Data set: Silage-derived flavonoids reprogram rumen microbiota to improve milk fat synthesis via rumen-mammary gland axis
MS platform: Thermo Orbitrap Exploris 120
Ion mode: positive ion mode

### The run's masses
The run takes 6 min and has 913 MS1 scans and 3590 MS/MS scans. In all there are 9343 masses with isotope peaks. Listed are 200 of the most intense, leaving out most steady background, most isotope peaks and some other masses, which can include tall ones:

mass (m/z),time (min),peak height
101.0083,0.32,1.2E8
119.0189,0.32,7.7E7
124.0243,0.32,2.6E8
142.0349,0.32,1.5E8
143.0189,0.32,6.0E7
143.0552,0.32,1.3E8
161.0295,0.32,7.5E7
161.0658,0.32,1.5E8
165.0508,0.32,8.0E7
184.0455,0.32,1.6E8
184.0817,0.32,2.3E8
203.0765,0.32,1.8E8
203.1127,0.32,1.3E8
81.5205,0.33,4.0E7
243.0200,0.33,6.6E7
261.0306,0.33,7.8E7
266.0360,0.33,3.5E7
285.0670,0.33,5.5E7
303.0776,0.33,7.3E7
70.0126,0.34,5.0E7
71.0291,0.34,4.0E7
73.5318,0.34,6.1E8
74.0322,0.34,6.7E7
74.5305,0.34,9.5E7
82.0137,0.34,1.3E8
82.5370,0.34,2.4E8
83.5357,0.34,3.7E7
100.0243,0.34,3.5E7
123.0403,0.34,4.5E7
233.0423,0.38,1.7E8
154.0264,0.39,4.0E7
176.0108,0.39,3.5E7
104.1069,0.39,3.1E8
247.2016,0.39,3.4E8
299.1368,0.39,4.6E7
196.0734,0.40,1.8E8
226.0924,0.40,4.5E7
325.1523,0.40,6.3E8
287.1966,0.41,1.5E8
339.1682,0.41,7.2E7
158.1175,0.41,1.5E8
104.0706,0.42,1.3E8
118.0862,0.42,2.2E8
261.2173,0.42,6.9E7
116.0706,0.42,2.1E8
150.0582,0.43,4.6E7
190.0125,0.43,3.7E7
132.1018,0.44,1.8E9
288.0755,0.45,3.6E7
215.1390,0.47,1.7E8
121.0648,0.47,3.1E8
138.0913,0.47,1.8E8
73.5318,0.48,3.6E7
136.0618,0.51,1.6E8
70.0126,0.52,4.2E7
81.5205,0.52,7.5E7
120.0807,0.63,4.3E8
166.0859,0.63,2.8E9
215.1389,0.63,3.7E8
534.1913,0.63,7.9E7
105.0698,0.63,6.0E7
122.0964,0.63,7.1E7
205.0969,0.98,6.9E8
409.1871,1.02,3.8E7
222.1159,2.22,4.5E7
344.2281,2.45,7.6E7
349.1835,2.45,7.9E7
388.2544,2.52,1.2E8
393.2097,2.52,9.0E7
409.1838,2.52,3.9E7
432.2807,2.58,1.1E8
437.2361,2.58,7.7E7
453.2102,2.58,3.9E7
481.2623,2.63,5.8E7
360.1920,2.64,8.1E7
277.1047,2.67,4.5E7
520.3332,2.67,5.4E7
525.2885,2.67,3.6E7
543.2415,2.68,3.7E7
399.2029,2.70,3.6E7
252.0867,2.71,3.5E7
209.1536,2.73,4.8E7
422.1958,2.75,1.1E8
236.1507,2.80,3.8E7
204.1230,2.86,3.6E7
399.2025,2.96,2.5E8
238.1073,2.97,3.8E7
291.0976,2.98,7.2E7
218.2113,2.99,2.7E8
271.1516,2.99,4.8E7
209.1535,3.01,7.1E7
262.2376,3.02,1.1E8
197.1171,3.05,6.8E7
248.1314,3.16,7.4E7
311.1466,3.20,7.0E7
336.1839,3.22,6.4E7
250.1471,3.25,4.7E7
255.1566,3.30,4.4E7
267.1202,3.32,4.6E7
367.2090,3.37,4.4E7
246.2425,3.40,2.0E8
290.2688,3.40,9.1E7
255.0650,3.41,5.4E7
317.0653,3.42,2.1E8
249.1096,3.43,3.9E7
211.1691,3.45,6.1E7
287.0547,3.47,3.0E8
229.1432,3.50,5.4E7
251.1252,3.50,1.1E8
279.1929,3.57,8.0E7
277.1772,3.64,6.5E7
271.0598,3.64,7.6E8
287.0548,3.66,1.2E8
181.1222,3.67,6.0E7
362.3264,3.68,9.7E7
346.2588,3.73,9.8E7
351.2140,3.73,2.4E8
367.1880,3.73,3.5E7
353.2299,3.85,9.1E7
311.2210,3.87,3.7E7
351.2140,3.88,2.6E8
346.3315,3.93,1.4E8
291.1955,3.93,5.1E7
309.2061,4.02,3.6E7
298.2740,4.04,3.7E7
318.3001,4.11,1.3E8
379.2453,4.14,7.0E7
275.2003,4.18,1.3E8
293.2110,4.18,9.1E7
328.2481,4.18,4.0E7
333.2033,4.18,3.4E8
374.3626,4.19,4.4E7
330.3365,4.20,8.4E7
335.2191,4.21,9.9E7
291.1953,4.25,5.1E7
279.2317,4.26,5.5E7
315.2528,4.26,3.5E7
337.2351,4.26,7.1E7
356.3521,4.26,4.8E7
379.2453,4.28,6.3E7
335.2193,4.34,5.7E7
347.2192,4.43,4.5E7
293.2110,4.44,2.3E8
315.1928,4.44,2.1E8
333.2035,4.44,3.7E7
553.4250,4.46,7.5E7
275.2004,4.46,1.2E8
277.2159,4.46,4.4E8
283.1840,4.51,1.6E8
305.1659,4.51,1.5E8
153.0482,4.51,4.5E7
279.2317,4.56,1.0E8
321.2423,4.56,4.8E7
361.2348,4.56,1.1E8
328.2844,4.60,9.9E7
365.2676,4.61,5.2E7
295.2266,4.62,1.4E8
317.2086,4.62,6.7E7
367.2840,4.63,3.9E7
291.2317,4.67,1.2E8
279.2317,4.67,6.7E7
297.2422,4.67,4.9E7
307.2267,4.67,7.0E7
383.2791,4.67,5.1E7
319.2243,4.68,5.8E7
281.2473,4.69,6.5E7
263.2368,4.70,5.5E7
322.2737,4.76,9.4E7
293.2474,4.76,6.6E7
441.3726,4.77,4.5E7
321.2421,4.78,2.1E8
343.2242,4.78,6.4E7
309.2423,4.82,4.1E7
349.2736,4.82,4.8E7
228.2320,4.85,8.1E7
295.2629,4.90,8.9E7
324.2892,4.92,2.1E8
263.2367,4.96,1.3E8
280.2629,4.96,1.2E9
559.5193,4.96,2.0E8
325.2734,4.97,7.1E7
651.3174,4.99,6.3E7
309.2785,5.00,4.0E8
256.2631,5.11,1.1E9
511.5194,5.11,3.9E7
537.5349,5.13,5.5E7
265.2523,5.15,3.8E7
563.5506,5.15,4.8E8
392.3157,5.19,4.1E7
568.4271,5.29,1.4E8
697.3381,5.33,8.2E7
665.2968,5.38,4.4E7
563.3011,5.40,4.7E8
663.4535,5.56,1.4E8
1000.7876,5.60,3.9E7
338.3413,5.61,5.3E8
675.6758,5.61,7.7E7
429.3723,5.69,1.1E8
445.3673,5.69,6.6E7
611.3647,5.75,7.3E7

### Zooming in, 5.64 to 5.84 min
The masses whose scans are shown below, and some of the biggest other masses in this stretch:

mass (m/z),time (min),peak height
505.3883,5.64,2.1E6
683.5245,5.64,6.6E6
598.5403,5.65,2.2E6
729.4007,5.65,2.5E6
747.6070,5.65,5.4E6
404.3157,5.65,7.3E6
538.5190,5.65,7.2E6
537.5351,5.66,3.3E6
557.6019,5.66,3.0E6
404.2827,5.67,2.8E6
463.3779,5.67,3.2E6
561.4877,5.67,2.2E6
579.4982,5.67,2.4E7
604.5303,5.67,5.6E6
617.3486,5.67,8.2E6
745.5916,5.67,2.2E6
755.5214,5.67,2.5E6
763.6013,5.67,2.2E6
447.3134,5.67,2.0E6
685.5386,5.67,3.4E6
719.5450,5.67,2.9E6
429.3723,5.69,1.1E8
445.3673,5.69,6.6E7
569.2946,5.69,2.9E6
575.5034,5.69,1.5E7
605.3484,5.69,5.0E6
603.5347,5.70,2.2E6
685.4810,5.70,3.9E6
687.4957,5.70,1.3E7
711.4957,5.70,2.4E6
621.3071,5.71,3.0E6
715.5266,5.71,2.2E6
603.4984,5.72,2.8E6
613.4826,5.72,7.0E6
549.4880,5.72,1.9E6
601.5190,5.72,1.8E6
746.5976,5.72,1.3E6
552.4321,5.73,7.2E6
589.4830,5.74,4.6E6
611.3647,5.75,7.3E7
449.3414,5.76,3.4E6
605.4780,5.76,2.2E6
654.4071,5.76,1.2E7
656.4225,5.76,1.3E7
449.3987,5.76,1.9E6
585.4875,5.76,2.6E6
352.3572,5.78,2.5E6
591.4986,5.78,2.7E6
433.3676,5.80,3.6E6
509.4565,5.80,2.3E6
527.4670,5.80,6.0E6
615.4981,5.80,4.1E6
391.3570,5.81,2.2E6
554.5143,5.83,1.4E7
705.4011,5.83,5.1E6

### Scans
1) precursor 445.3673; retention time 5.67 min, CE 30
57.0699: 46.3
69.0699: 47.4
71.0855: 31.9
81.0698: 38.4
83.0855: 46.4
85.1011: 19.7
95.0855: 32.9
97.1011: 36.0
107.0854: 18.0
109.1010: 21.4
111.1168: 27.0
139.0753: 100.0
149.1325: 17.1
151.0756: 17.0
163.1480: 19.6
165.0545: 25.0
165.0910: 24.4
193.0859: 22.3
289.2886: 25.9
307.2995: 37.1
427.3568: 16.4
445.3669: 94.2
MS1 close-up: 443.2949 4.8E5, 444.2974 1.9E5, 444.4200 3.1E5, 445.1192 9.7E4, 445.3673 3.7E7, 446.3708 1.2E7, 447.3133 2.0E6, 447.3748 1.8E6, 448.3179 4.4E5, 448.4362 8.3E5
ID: Ion formula C29H49O3+; adduct and structure open. Confidence 0.98.
Annotated peaks: 57.0699 C4H9+ | 69.0699 C5H9+ | 71.0855 C5H11+ | 81.0698 C6H9+ | 83.0855 C6H11+ | 85.1011 C6H13+ | 95.0855 C7H11+ | 97.1011 C7H13+ | 107.0854 C8H11+ | 109.1010 C8H13+ | 111.1168 C8H15+ | 139.0753 C8H11O2+ | 149.1325 C11H17+ | 151.0756 C9H11O2+ | 163.1480 C12H19+ | 165.0545 C9H9O3+ | 165.0910 C10H13O2+ | 193.0859 C11H13O3+ | 289.2886 C21H37+ | 307.2995 C21H39O+ | 427.3568 C29H47O2+ | 445.3669 C29H49O3+ (precursor)

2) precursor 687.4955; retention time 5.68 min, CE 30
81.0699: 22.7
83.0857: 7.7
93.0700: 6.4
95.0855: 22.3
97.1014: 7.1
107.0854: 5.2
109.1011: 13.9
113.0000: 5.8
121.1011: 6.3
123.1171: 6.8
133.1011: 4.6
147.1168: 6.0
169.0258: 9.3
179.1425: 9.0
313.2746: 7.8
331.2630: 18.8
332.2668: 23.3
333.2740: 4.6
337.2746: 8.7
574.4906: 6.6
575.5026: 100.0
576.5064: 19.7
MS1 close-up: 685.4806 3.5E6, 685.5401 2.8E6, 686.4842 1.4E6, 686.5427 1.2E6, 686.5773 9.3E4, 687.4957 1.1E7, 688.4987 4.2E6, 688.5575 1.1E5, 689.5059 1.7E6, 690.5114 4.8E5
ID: C38H72O8P+; most likely C38H71O8P as [M+H]+. No structure assigned. Confidence 0.96. Class: Glycerophospholipids.
Annotated peaks: 81.0699 C6H9+ | 83.0857 C6H11+ | 93.0700 C7H9+ | 95.0855 C7H11+ | 97.1014 C7H13+ | 107.0854 C8H11+ | 109.1011 C8H13+ | 113.0000 CH6O4P+ | 121.1011 C9H13+ | 123.1171 C9H15+ | 133.1011 C10H13+ | 147.1168 C11H15+ | 169.0258 C4H10O5P+ | 179.1425 C12H19O+ | 313.2746 C19H37O3+ | 331.2630 C22H35O2+ | 337.2746 C21H37O3+ | 575.5026 C37H67O4+

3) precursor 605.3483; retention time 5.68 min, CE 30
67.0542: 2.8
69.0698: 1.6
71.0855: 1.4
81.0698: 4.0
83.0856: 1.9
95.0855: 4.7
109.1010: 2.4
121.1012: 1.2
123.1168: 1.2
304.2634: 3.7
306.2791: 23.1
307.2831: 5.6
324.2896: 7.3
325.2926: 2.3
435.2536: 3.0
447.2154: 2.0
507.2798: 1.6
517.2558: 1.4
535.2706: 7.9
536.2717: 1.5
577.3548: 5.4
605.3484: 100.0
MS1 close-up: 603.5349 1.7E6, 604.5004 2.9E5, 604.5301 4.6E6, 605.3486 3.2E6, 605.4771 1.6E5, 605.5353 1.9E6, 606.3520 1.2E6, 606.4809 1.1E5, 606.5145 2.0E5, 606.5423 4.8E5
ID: Neutral losses: CO to 577.3548. Fragments with one fitting formula: 123.1168 C9H15+, 121.1012 C9H13+, 109.1010 C8H13+, 95.0855 C7H11+, 83.0856 C6H11+, 81.0698 C6H9+, 71.0855 C5H11+, 69.0698 C5H9+, 67.0542 C5H7+. Ranked ion formulas (unconfirmed): C38H45N4O3+ 0.10.

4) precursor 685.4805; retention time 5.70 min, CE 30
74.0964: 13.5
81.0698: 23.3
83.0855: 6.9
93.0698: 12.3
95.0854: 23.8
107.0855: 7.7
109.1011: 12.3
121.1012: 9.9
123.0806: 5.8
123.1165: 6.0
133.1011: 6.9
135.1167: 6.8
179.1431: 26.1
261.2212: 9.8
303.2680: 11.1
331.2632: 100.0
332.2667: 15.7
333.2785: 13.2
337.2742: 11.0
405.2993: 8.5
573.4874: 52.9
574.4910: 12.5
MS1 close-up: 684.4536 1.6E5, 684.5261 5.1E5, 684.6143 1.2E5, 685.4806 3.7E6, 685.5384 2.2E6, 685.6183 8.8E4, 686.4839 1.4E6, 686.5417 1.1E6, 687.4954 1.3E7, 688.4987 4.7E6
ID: C38H70O8P+; most likely C38H69O8P as [M+H]+. No structure assigned. Confidence 0.86. Class: Glycerophospholipids.
Annotated peaks: 81.0698 C6H9+ | 83.0855 C6H11+ | 93.0698 C7H9+ | 95.0854 C7H11+ | 107.0855 C8H11+ | 109.1011 C8H13+ | 121.1012 C9H13+ | 123.0806 C8H11O+ | 123.1165 C9H15+ | 133.1011 C10H13+ | 135.1167 C10H15+ | 179.1431 C12H19O+ | 261.2212 C18H29O+ | 303.2680 C21H35O+ | 331.2632 C22H35O2+ | 333.2785 C22H37O2+ | 337.2742 C21H37O3+ | 405.2993 C25H41O4+ | 573.4874 C37H65O4+

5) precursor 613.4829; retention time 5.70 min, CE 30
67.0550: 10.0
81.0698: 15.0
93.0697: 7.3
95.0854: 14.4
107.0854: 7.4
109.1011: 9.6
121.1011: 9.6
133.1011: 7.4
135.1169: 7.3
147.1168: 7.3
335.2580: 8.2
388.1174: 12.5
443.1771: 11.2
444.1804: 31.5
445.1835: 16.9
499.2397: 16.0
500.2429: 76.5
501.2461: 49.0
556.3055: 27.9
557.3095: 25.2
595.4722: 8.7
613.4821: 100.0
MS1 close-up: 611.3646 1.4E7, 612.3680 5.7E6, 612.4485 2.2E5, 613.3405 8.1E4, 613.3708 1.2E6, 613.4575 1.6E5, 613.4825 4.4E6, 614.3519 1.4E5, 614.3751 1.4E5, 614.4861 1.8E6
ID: Ion formula C39H65O5+; adduct and structure open. A better scan would help confirm this. Much of the strong signal is not assigned to this ion.

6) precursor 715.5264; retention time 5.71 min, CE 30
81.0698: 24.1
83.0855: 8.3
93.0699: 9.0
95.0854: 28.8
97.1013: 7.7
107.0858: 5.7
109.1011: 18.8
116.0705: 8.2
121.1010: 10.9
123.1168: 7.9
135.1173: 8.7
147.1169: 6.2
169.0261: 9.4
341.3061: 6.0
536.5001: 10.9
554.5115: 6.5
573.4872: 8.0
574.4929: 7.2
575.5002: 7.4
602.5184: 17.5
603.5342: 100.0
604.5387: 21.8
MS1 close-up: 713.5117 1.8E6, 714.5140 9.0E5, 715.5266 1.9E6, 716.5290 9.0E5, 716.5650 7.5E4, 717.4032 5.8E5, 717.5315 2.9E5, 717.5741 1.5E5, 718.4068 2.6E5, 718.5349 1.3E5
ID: C40H76O8P+; most likely C40H75O8P as [M+H]+. No structure assigned. Confidence 0.83. Class: Glycerophospholipids.
Annotated peaks: 81.0698 C6H9+ | 83.0855 C6H11+ | 93.0699 C7H9+ | 95.0854 C7H11+ | 97.1013 C7H13+ | 107.0858 C8H11+ | 109.1011 C8H13+ | 121.1010 C9H13+ | 123.1168 C9H15+ | 135.1173 C10H15+ | 147.1169 C11H15+ | 169.0261 C4H10O5P+ | 341.3061 C21H41O3+ | 573.4872 C37H65O4+ | 603.5342 C39H71O4+

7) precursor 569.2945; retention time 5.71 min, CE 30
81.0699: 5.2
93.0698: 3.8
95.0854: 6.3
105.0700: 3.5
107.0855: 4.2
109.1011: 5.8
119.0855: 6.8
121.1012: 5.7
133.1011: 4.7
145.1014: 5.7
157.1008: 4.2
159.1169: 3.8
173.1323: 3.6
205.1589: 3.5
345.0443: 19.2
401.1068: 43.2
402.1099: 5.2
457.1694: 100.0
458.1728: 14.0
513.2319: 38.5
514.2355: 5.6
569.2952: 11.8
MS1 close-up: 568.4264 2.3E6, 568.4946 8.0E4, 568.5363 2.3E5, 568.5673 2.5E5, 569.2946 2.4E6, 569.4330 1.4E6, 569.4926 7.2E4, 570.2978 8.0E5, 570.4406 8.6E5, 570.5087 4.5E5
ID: Neutral losses: C4H8 to 513.2319. Fragments with one fitting formula: 145.1014 C11H13+, 121.1012 C9H13+, 119.0855 C9H11+, 109.1011 C8H13+, 95.0854 C7H11+, 81.0699 C6H9+. Ranked ion formulas (unconfirmed): C29H45O11+ 0.45.

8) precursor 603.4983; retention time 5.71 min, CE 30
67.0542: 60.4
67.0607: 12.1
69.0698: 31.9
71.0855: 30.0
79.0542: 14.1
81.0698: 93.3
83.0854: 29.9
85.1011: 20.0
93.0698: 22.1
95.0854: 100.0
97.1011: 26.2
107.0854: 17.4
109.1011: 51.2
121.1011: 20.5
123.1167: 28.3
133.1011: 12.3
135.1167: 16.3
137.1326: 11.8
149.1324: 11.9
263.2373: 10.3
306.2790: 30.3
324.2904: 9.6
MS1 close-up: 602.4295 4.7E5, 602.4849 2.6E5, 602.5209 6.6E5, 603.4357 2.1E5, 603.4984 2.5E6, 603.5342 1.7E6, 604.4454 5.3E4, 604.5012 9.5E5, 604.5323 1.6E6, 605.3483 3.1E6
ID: C38H67O5+ fits the precursor's mass; [M+H]+ of C38H66O5. Structure not assigned.
Annotated peaks: 67.0542 C5H7+ | 69.0698 C5H9+ | 71.0855 C5H11+ | 79.0542 C6H7+ | 81.0698 C6H9+ | 83.0854 C6H11+ | 85.1011 C6H13+ | 93.0698 C7H9+ | 95.0854 C7H11+ | 97.1011 C7H13+ | 107.0854 C8H11+ | 109.1011 C8H13+ | 121.1011 C9H13+ | 123.1167 C9H15+ | 133.1011 C10H13+ | 135.1167 C10H15+ | 137.1326 C10H17+ | 149.1324 C11H17+ | 263.2373 C18H31O+

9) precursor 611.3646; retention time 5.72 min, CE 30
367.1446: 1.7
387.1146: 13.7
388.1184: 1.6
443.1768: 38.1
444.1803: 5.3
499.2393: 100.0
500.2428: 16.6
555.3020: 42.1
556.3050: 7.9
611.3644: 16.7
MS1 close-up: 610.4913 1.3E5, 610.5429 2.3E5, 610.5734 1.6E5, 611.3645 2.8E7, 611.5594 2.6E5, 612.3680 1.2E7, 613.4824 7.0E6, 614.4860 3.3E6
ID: Ion formula probably C40H52O3P+. Confidence 0.66. Class: Benzene and substituted derivatives.
Candidates for C40H51O3P [M+H]+, with the chance of each: CC(C)(C)c1ccc(OP(Oc2ccc(-c3ccccc3)cc2)Oc2ccc(C(C)(C)C)cc2C(C)(C)C)c(C(C)(C)C)c1 (in silico) (10%) | other (90%)
Annotated peaks: 387.1146 C24H20O3P+ | 443.1768 C28H28O3P+ | 499.2393 C32H36O3P+ | 555.3020 C36H44O3P+ | 611.3644 C40H52O3P+ (precursor)

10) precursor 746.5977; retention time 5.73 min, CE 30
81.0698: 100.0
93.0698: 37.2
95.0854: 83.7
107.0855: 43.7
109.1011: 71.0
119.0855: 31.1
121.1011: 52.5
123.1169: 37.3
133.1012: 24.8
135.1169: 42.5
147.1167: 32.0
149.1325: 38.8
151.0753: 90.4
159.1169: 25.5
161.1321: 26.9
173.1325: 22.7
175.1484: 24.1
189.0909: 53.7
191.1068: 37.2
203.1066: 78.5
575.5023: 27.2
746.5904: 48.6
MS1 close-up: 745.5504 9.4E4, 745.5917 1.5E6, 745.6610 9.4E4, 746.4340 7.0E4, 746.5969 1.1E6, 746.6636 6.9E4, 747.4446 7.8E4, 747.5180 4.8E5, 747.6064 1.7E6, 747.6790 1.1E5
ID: Fragments with one fitting formula: 173.1325 C13H17+, 161.1321 C12H17+, 159.1169 C12H15+, 149.1325 C11H17+, 147.1167 C11H15+, 135.1169 C10H15+, 133.1012 C10H13+, 123.1169 C9H15+, 121.1011 C9H13+, 119.0855 C9H11+, 109.1011 C8H13+, 107.0855 C8H11+, 95.0854 C7H11+, 93.0698 C7H9+, 81.0698 C6H9+.

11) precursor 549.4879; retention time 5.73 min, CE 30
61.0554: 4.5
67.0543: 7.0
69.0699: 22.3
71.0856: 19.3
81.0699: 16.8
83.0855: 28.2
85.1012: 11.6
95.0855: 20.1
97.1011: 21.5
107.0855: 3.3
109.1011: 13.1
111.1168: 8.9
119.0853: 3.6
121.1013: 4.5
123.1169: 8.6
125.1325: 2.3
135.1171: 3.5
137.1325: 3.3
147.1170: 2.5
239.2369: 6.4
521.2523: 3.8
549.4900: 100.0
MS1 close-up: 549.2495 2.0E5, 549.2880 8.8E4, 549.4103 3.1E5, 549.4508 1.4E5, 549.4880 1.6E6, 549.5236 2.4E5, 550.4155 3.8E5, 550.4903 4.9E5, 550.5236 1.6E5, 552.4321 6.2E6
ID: Ion formula C35H65O4+; adduct and structure open. Confidence 0.99.
Annotated peaks: 67.0543 C5H7+ | 69.0699 C5H9+ | 71.0856 C5H11+ | 81.0699 C6H9+ | 83.0855 C6H11+ | 85.1012 C6H13+ | 95.0855 C7H11+ | 97.1011 C7H13+ | 107.0855 C8H11+ | 109.1011 C8H13+ | 111.1168 C8H15+ | 119.0853 C9H11+ | 121.1013 C9H13+ | 123.1169 C9H15+ | 125.1325 C9H17+ | 135.1171 C10H15+ | 137.1325 C10H17+ | 147.1170 C11H15+ | 239.2369 C16H31O+ | 549.4900 C35H65O4+ (precursor)

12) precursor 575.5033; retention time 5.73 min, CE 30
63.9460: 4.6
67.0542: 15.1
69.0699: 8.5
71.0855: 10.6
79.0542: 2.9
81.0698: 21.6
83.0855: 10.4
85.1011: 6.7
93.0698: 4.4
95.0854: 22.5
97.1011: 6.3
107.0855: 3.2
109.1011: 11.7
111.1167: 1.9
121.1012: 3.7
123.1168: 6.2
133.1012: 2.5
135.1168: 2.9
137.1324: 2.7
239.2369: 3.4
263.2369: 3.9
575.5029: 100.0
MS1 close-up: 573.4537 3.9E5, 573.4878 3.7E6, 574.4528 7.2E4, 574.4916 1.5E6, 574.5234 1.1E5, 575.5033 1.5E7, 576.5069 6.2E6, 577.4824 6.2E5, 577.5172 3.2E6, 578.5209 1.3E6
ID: Comes out with scan 2, which has this ion among its fragments, so it may be a piece formed before the scan. Going by this scan only: Ion formula C37H67O4+; adduct and structure open. Confidence 1.00. Class: Glycerolipids.
Annotated peaks: 67.0542 C5H7+ | 69.0699 C5H9+ | 71.0855 C5H11+ | 79.0542 C6H7+ | 81.0698 C6H9+ | 83.0855 C6H11+ | 85.1011 C6H13+ | 93.0698 C7H9+ | 95.0854 C7H11+ | 97.1011 C7H13+ | 107.0855 C8H11+ | 109.1011 C8H13+ | 111.1167 C8H15+ | 121.1012 C9H13+ | 123.1168 C9H15+ | 133.1012 C10H13+ | 135.1168 C10H15+ | 137.1324 C10H17+ | 239.2369 C16H31O+ | 263.2369 C18H31O+ | 575.5029 C37H67O4+ (precursor)

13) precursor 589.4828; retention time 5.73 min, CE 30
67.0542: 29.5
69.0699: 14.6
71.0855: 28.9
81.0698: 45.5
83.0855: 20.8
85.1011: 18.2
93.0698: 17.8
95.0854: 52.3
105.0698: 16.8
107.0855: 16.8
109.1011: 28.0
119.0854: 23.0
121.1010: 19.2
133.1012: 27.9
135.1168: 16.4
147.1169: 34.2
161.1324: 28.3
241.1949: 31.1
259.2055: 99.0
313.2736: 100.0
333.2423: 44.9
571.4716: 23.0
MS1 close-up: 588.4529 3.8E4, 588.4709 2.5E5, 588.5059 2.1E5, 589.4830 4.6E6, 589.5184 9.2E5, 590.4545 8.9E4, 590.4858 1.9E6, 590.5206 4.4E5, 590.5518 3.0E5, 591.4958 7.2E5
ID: C37H65O5+; most likely C37H64O5 as [M+H]+. No structure assigned. Confidence 0.92. Class: Glycerolipids.
Annotated peaks: 67.0542 C5H7+ | 69.0699 C5H9+ | 71.0855 C5H11+ | 81.0698 C6H9+ | 83.0855 C6H11+ | 85.1011 C6H13+ | 93.0698 C7H9+ | 95.0854 C7H11+ | 105.0698 C8H9+ | 107.0855 C8H11+ | 109.1011 C8H13+ | 119.0854 C9H11+ | 121.1010 C9H13+ | 133.1012 C10H13+ | 135.1168 C10H15+ | 147.1169 C11H15+ | 161.1324 C12H17+ | 241.1949 C18H25+ | 259.2055 C18H27O+ | 313.2736 C19H37O3+ | 333.2423 C21H33O3+ | 571.4716 C37H63O4+

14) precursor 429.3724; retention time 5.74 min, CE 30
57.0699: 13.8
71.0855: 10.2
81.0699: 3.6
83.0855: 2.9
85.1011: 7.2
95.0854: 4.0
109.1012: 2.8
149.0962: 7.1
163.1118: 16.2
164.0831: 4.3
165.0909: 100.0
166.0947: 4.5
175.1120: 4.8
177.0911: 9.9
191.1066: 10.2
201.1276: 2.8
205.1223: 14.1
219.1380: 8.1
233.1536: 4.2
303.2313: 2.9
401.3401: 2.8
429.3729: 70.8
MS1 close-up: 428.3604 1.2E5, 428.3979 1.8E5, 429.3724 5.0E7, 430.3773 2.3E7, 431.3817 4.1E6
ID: Ion formula C29H49O2+; adduct and structure open. Confidence 0.99. Class: Prenol lipids.
Annotated peaks: 57.0699 C4H9+ | 71.0855 C5H11+ | 85.1011 C6H13+ | 149.0962 C10H13O+ | 163.1118 C11H15O+ | 165.0909 C10H13O2+ | 175.1120 C12H15O+ | 177.0911 C11H13O2+ | 191.1066 C12H15O2+ | 205.1223 C13H17O2+ | 219.1380 C14H19O2+ | 233.1536 C15H21O2+ | 429.3729 C29H49O2+ (precursor)

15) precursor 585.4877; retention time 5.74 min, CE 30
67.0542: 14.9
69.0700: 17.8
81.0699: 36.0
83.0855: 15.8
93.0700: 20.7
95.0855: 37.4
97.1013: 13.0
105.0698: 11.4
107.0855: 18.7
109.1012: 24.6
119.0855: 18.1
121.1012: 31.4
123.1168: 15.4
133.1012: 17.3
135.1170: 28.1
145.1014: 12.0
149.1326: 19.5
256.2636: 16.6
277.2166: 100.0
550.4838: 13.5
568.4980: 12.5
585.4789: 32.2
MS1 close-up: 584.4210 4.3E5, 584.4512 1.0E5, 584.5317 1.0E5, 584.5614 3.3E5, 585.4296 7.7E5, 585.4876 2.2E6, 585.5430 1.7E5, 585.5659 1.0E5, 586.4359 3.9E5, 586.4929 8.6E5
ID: Ion formula probably C38H65O4+. Confidence 0.53.
Annotated peaks: 67.0542 C5H7+ | 69.0700 C5H9+ | 81.0699 C6H9+ | 83.0855 C6H11+ | 93.0700 C7H9+ | 95.0855 C7H11+ | 97.1013 C7H13+ | 105.0698 C8H9+ | 107.0855 C8H11+ | 109.1012 C8H13+ | 119.0855 C9H11+ | 121.1012 C9H13+ | 123.1168 C9H15+ | 133.1012 C10H13+ | 135.1170 C10H15+ | 145.1014 C11H13+ | 149.1326 C11H17+ | 277.2166 C18H29O2+

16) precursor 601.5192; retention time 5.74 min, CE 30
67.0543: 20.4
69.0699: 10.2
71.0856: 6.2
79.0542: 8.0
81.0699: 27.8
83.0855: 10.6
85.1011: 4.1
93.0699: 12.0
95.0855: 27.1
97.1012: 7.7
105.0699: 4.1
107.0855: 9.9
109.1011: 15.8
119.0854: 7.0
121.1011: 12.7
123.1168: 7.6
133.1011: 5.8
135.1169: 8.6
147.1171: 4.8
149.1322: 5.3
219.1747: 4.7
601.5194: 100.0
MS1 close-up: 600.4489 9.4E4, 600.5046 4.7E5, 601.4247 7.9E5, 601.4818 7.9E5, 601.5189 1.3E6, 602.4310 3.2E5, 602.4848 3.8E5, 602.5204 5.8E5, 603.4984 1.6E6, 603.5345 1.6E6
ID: C39H69O4+; most likely C39H70O5 as [M+H-H2O]+. No structure assigned. Confidence 0.88. Class: Glycerolipids. The spectrum may be mixed.
Annotated peaks: 67.0543 C5H7+ | 69.0699 C5H9+ | 71.0856 C5H11+ | 79.0542 C6H7+ | 81.0699 C6H9+ | 83.0855 C6H11+ | 85.1011 C6H13+ | 93.0699 C7H9+ | 95.0855 C7H11+ | 97.1012 C7H13+ | 105.0699 C8H9+ | 107.0855 C8H11+ | 109.1011 C8H13+ | 119.0854 C9H11+ | 121.1011 C9H13+ | 123.1168 C9H15+ | 133.1011 C10H13+ | 135.1169 C10H15+ | 147.1171 C11H15+ | 149.1322 C11H17+ | 219.1747 C15H23O+ | 601.5194 C39H69O4+ (precursor)

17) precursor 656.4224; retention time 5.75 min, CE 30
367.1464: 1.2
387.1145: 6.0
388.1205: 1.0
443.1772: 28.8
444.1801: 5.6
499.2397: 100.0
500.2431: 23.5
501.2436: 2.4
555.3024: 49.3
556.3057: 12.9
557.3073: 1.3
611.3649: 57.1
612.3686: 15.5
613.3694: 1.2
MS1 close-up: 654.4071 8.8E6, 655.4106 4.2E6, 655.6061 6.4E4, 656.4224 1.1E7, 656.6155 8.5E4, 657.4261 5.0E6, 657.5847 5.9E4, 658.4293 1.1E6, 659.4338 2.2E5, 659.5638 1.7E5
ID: Neutral losses: C2H7N to 611.3649. Ranked ion formulas (unconfirmed): C31H62NO13+ 0.33.

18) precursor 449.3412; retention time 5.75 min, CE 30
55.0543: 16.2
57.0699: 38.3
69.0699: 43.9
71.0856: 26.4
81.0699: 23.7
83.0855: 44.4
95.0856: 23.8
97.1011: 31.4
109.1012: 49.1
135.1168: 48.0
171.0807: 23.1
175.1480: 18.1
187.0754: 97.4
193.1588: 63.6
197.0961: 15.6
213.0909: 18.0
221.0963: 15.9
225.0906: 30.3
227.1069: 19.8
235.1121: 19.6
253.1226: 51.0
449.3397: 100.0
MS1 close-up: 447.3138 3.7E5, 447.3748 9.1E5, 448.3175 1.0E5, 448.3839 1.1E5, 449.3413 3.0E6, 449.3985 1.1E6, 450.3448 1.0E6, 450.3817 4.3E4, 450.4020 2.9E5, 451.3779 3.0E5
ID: Ion formula probably C31H45O2+. Confidence 0.78. Class: Prenol lipids.
Annotated peaks: 55.0543 C4H7+ | 57.0699 C4H9+ | 69.0699 C5H9+ | 71.0856 C5H11+ | 81.0699 C6H9+ | 83.0855 C6H11+ | 95.0856 C7H11+ | 97.1011 C7H13+ | 109.1012 C8H13+ | 135.1168 C10H15+ | 171.0807 C12H11O+ | 175.1480 C13H19+ | 187.0754 C12H11O2+ | 193.1588 C13H21O+ | 197.0961 C14H13O+ | 213.0909 C14H13O2+ | 221.0963 C16H13O+ | 225.0906 C15H13O2+ | 227.1069 C15H15O2+ | 235.1121 C17H15O+ | 253.1226 C17H17O2+ | 449.3397 C31H45O2+ (precursor)

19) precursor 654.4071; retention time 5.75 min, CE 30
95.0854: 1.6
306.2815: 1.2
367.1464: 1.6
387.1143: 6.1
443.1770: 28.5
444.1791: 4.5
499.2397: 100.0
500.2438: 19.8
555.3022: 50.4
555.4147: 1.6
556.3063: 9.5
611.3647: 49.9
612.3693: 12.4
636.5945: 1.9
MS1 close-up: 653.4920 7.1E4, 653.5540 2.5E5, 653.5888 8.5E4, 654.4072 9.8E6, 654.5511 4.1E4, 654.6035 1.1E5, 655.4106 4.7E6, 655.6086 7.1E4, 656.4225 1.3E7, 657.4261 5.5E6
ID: No annotation.

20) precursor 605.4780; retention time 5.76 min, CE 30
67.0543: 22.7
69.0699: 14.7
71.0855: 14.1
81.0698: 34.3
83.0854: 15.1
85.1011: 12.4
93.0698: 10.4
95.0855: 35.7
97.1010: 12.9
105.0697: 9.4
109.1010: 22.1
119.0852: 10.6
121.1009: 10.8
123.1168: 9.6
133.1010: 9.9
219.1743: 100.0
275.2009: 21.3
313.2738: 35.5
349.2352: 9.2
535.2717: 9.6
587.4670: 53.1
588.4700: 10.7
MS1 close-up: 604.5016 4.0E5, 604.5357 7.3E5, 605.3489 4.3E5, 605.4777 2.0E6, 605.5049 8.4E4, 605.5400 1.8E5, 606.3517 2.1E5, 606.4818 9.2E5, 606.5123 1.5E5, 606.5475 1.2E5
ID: Level 4: C37H64O6 | [M+H]+.
Annotated peaks: 67.0543 C5H7+ | 69.0699 C5H9+ | 71.0855 C5H11+ | 81.0698 C6H9+ | 83.0854 C6H11+ | 85.1011 C6H13+ | 93.0698 C7H9+ | 95.0855 C7H11+ | 97.1010 C7H13+ | 105.0697 C8H9+ | 109.1010 C8H13+ | 119.0852 C9H11+ | 121.1009 C9H13+ | 123.1168 C9H15+ | 133.1010 C10H13+ | 219.1743 C15H23O+ | 275.2009 C18H27O2+ | 313.2738 C19H37O3+ | 587.4670 C37H63O5+

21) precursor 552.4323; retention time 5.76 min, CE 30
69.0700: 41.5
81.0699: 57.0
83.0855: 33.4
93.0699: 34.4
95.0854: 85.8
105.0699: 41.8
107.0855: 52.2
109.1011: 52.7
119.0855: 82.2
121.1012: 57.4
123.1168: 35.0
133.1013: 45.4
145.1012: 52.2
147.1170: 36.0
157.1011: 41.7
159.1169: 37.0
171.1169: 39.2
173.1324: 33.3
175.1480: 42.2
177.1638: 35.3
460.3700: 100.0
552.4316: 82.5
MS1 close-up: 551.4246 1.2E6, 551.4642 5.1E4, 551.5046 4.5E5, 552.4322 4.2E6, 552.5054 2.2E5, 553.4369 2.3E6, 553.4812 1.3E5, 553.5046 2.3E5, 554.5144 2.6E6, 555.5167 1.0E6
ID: Fragments with one fitting formula: 173.1324 C13H17+, 171.1169 C13H15+, 159.1169 C12H15+, 157.1011 C12H13+, 147.1170 C11H15+, 145.1012 C11H13+, 133.1013 C10H13+, 123.1168 C9H15+, 121.1012 C9H13+, 119.0855 C9H11+, 109.1011 C8H13+, 107.0855 C8H11+, 105.0699 C8H9+, 95.0854 C7H11+, 93.0699 C7H9+, 83.0855 C6H11+, 81.0699 C6H9+, 69.0700 C5H9+.

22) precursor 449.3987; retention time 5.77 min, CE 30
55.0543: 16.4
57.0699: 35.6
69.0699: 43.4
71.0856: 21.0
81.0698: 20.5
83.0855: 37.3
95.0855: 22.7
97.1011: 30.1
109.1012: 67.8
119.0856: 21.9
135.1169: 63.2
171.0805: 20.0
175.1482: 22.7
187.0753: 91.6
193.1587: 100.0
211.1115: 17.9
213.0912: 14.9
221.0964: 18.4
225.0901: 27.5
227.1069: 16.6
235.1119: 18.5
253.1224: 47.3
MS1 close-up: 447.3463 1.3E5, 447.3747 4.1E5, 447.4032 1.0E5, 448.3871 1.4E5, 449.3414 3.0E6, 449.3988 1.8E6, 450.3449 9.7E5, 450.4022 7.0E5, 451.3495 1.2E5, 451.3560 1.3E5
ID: C29H53O3+; most likely C29H52O3 as [M+H]+. No structure assigned. Confidence 0.78. The spectrum may be mixed.
Annotated peaks: 55.0543 C4H7+ | 57.0699 C4H9+ | 69.0699 C5H9+ | 71.0856 C5H11+ | 81.0698 C6H9+ | 83.0855 C6H11+ | 95.0855 C7H11+ | 97.1011 C7H13+ | 109.1012 C8H13+ | 119.0856 C9H11+ | 135.1169 C10H15+ | 175.1482 C13H19+ | 193.1587 C13H21O+

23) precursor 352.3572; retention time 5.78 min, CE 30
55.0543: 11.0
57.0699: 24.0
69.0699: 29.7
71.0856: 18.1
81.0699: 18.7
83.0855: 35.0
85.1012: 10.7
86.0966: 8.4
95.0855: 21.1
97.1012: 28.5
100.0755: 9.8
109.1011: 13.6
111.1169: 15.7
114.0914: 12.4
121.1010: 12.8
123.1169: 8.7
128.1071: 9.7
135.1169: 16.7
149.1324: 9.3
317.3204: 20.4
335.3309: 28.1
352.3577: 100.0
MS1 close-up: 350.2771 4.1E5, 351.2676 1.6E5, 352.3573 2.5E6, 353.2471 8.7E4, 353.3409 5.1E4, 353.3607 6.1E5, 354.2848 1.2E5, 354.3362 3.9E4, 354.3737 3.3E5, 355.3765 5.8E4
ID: C23H46NO+; most likely C23H45NO as [M+H]+. No structure assigned. Confidence 0.92. Class: Fatty Acyls.
Annotated peaks: 55.0543 C4H7+ | 57.0699 C4H9+ | 69.0699 C5H9+ | 71.0856 C5H11+ | 81.0699 C6H9+ | 83.0855 C6H11+ | 85.1012 C6H13+ | 86.0966 C5H12N+ | 95.0855 C7H11+ | 97.1012 C7H13+ | 100.0755 C5H10NO+ | 109.1011 C8H13+ | 111.1169 C8H15+ | 114.0914 C6H12NO+ | 121.1010 C9H13+ | 123.1169 C9H15+ | 128.1071 C7H14NO+ | 135.1169 C10H15+ | 149.1324 C11H17+ | 317.3204 C23H41+ | 335.3309 C23H43O+ | 352.3577 C23H46NO+ (precursor)

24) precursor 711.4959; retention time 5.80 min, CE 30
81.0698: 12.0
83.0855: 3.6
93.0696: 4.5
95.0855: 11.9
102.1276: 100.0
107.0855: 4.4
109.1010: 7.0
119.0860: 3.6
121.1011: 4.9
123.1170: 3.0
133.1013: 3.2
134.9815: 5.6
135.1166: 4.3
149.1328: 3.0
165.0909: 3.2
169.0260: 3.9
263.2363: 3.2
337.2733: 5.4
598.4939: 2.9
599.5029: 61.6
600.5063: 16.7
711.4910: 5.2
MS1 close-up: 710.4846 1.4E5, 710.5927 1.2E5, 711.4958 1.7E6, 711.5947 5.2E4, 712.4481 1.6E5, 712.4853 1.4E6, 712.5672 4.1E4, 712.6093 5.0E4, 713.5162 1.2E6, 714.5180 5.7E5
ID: Ion formula C40H72O8P+; adduct and structure open.

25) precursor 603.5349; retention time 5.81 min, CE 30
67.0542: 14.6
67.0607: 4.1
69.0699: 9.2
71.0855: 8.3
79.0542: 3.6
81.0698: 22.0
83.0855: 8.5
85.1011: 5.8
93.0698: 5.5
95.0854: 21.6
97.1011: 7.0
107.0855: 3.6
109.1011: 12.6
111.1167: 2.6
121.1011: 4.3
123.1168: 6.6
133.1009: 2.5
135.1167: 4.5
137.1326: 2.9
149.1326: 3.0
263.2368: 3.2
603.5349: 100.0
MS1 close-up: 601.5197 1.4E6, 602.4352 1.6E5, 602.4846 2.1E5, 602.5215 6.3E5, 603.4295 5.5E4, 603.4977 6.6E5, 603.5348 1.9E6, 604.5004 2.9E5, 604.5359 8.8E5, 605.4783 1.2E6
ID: Elutes with scan 6, which has this ion among its fragments, so it may be a piece broken off in the ion source. Going by this scan only: Ion formula probably C39H71O4+. Confidence 0.81.
Annotated peaks: 67.0542 C5H7+ | 69.0699 C5H9+ | 71.0855 C5H11+ | 79.0542 C6H7+ | 81.0698 C6H9+ | 83.0855 C6H11+ | 85.1011 C6H13+ | 93.0698 C7H9+ | 95.0854 C7H11+ | 97.1011 C7H13+ | 107.0855 C8H11+ | 109.1011 C8H13+ | 111.1167 C8H15+ | 121.1011 C9H13+ | 123.1168 C9H15+ | 133.1009 C10H13+ | 135.1167 C10H15+ | 137.1326 C10H17+ | 149.1326 C11H17+ | 263.2368 C18H31O+ | 603.5349 C39H71O4+ (precursor)

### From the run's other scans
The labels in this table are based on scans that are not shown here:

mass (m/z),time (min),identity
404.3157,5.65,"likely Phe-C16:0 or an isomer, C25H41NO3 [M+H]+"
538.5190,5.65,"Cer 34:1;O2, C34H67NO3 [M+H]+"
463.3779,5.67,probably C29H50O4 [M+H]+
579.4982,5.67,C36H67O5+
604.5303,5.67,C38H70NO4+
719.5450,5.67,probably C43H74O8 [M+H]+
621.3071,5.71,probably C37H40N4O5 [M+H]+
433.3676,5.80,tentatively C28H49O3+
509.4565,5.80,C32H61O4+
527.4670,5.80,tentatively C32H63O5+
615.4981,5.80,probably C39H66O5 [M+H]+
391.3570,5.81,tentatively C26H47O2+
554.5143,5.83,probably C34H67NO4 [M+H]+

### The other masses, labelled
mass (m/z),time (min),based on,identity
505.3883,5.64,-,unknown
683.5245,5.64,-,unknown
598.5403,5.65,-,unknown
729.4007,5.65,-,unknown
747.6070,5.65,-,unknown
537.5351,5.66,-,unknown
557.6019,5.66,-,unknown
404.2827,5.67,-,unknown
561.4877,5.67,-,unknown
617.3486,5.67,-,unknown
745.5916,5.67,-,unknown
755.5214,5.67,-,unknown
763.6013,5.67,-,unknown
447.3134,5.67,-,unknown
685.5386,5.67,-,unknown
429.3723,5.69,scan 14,C29H49O2+
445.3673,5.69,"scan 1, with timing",probably [M+H-H2O]+ of the molecule that gives 463.3779 (C29H50O4)
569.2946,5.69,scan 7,unknown
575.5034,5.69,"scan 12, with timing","C37H67O4+, probably an in-source fragment of the molecule that gives 687.4957 (C38H71O8P)"
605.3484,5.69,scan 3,unknown
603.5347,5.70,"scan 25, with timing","C39H71O4+, probably an in-source fragment of the molecule that gives 715.5266 (C40H75O8P)"
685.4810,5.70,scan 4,probably C38H69O8P [M+H]+
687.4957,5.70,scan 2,probably C38H71O8P [M+H]+
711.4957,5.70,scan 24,probably C40H72O8P+
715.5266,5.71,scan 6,probably C40H75O8P [M+H]+
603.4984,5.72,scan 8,probably C38H66O5 [M+H]+
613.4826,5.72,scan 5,probably C39H65O5+ (the spectrum may be mixed)
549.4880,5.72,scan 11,C35H65O4+
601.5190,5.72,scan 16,probably C39H70O5 [M+H-H2O]+ (the spectrum may be mixed)
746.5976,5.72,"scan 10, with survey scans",probably an isotope peak of 745.5916
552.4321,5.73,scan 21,unknown
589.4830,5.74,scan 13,probably C37H64O5 [M+H]+
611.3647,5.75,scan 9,tentatively C40H52O3P+
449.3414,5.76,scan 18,tentatively C31H45O2+
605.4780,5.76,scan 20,probably C37H64O6 [M+H]+
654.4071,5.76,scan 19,unknown
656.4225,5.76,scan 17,unknown
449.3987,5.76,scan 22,probably C29H52O3 [M+H]+ (the spectrum may be mixed)
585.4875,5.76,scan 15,tentatively C38H65O4+
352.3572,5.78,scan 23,probably C23H45NO [M+H]+
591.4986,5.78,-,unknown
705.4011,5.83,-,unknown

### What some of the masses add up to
- At 5.67 min, 2 masses probably come from one molecule, C29H50O4: 463.3779 [M+H]+ and 445.3673 [M+H-H2O]+.
- At 5.70 min, 2 masses probably come from one molecule, C38H71O8P: 687.4957 [M+H]+ and 575.5034 fragment.
- At 5.71 min, 2 masses probably come from one molecule, C40H75O8P: 715.5266 [M+H]+ and 603.5347 fragment.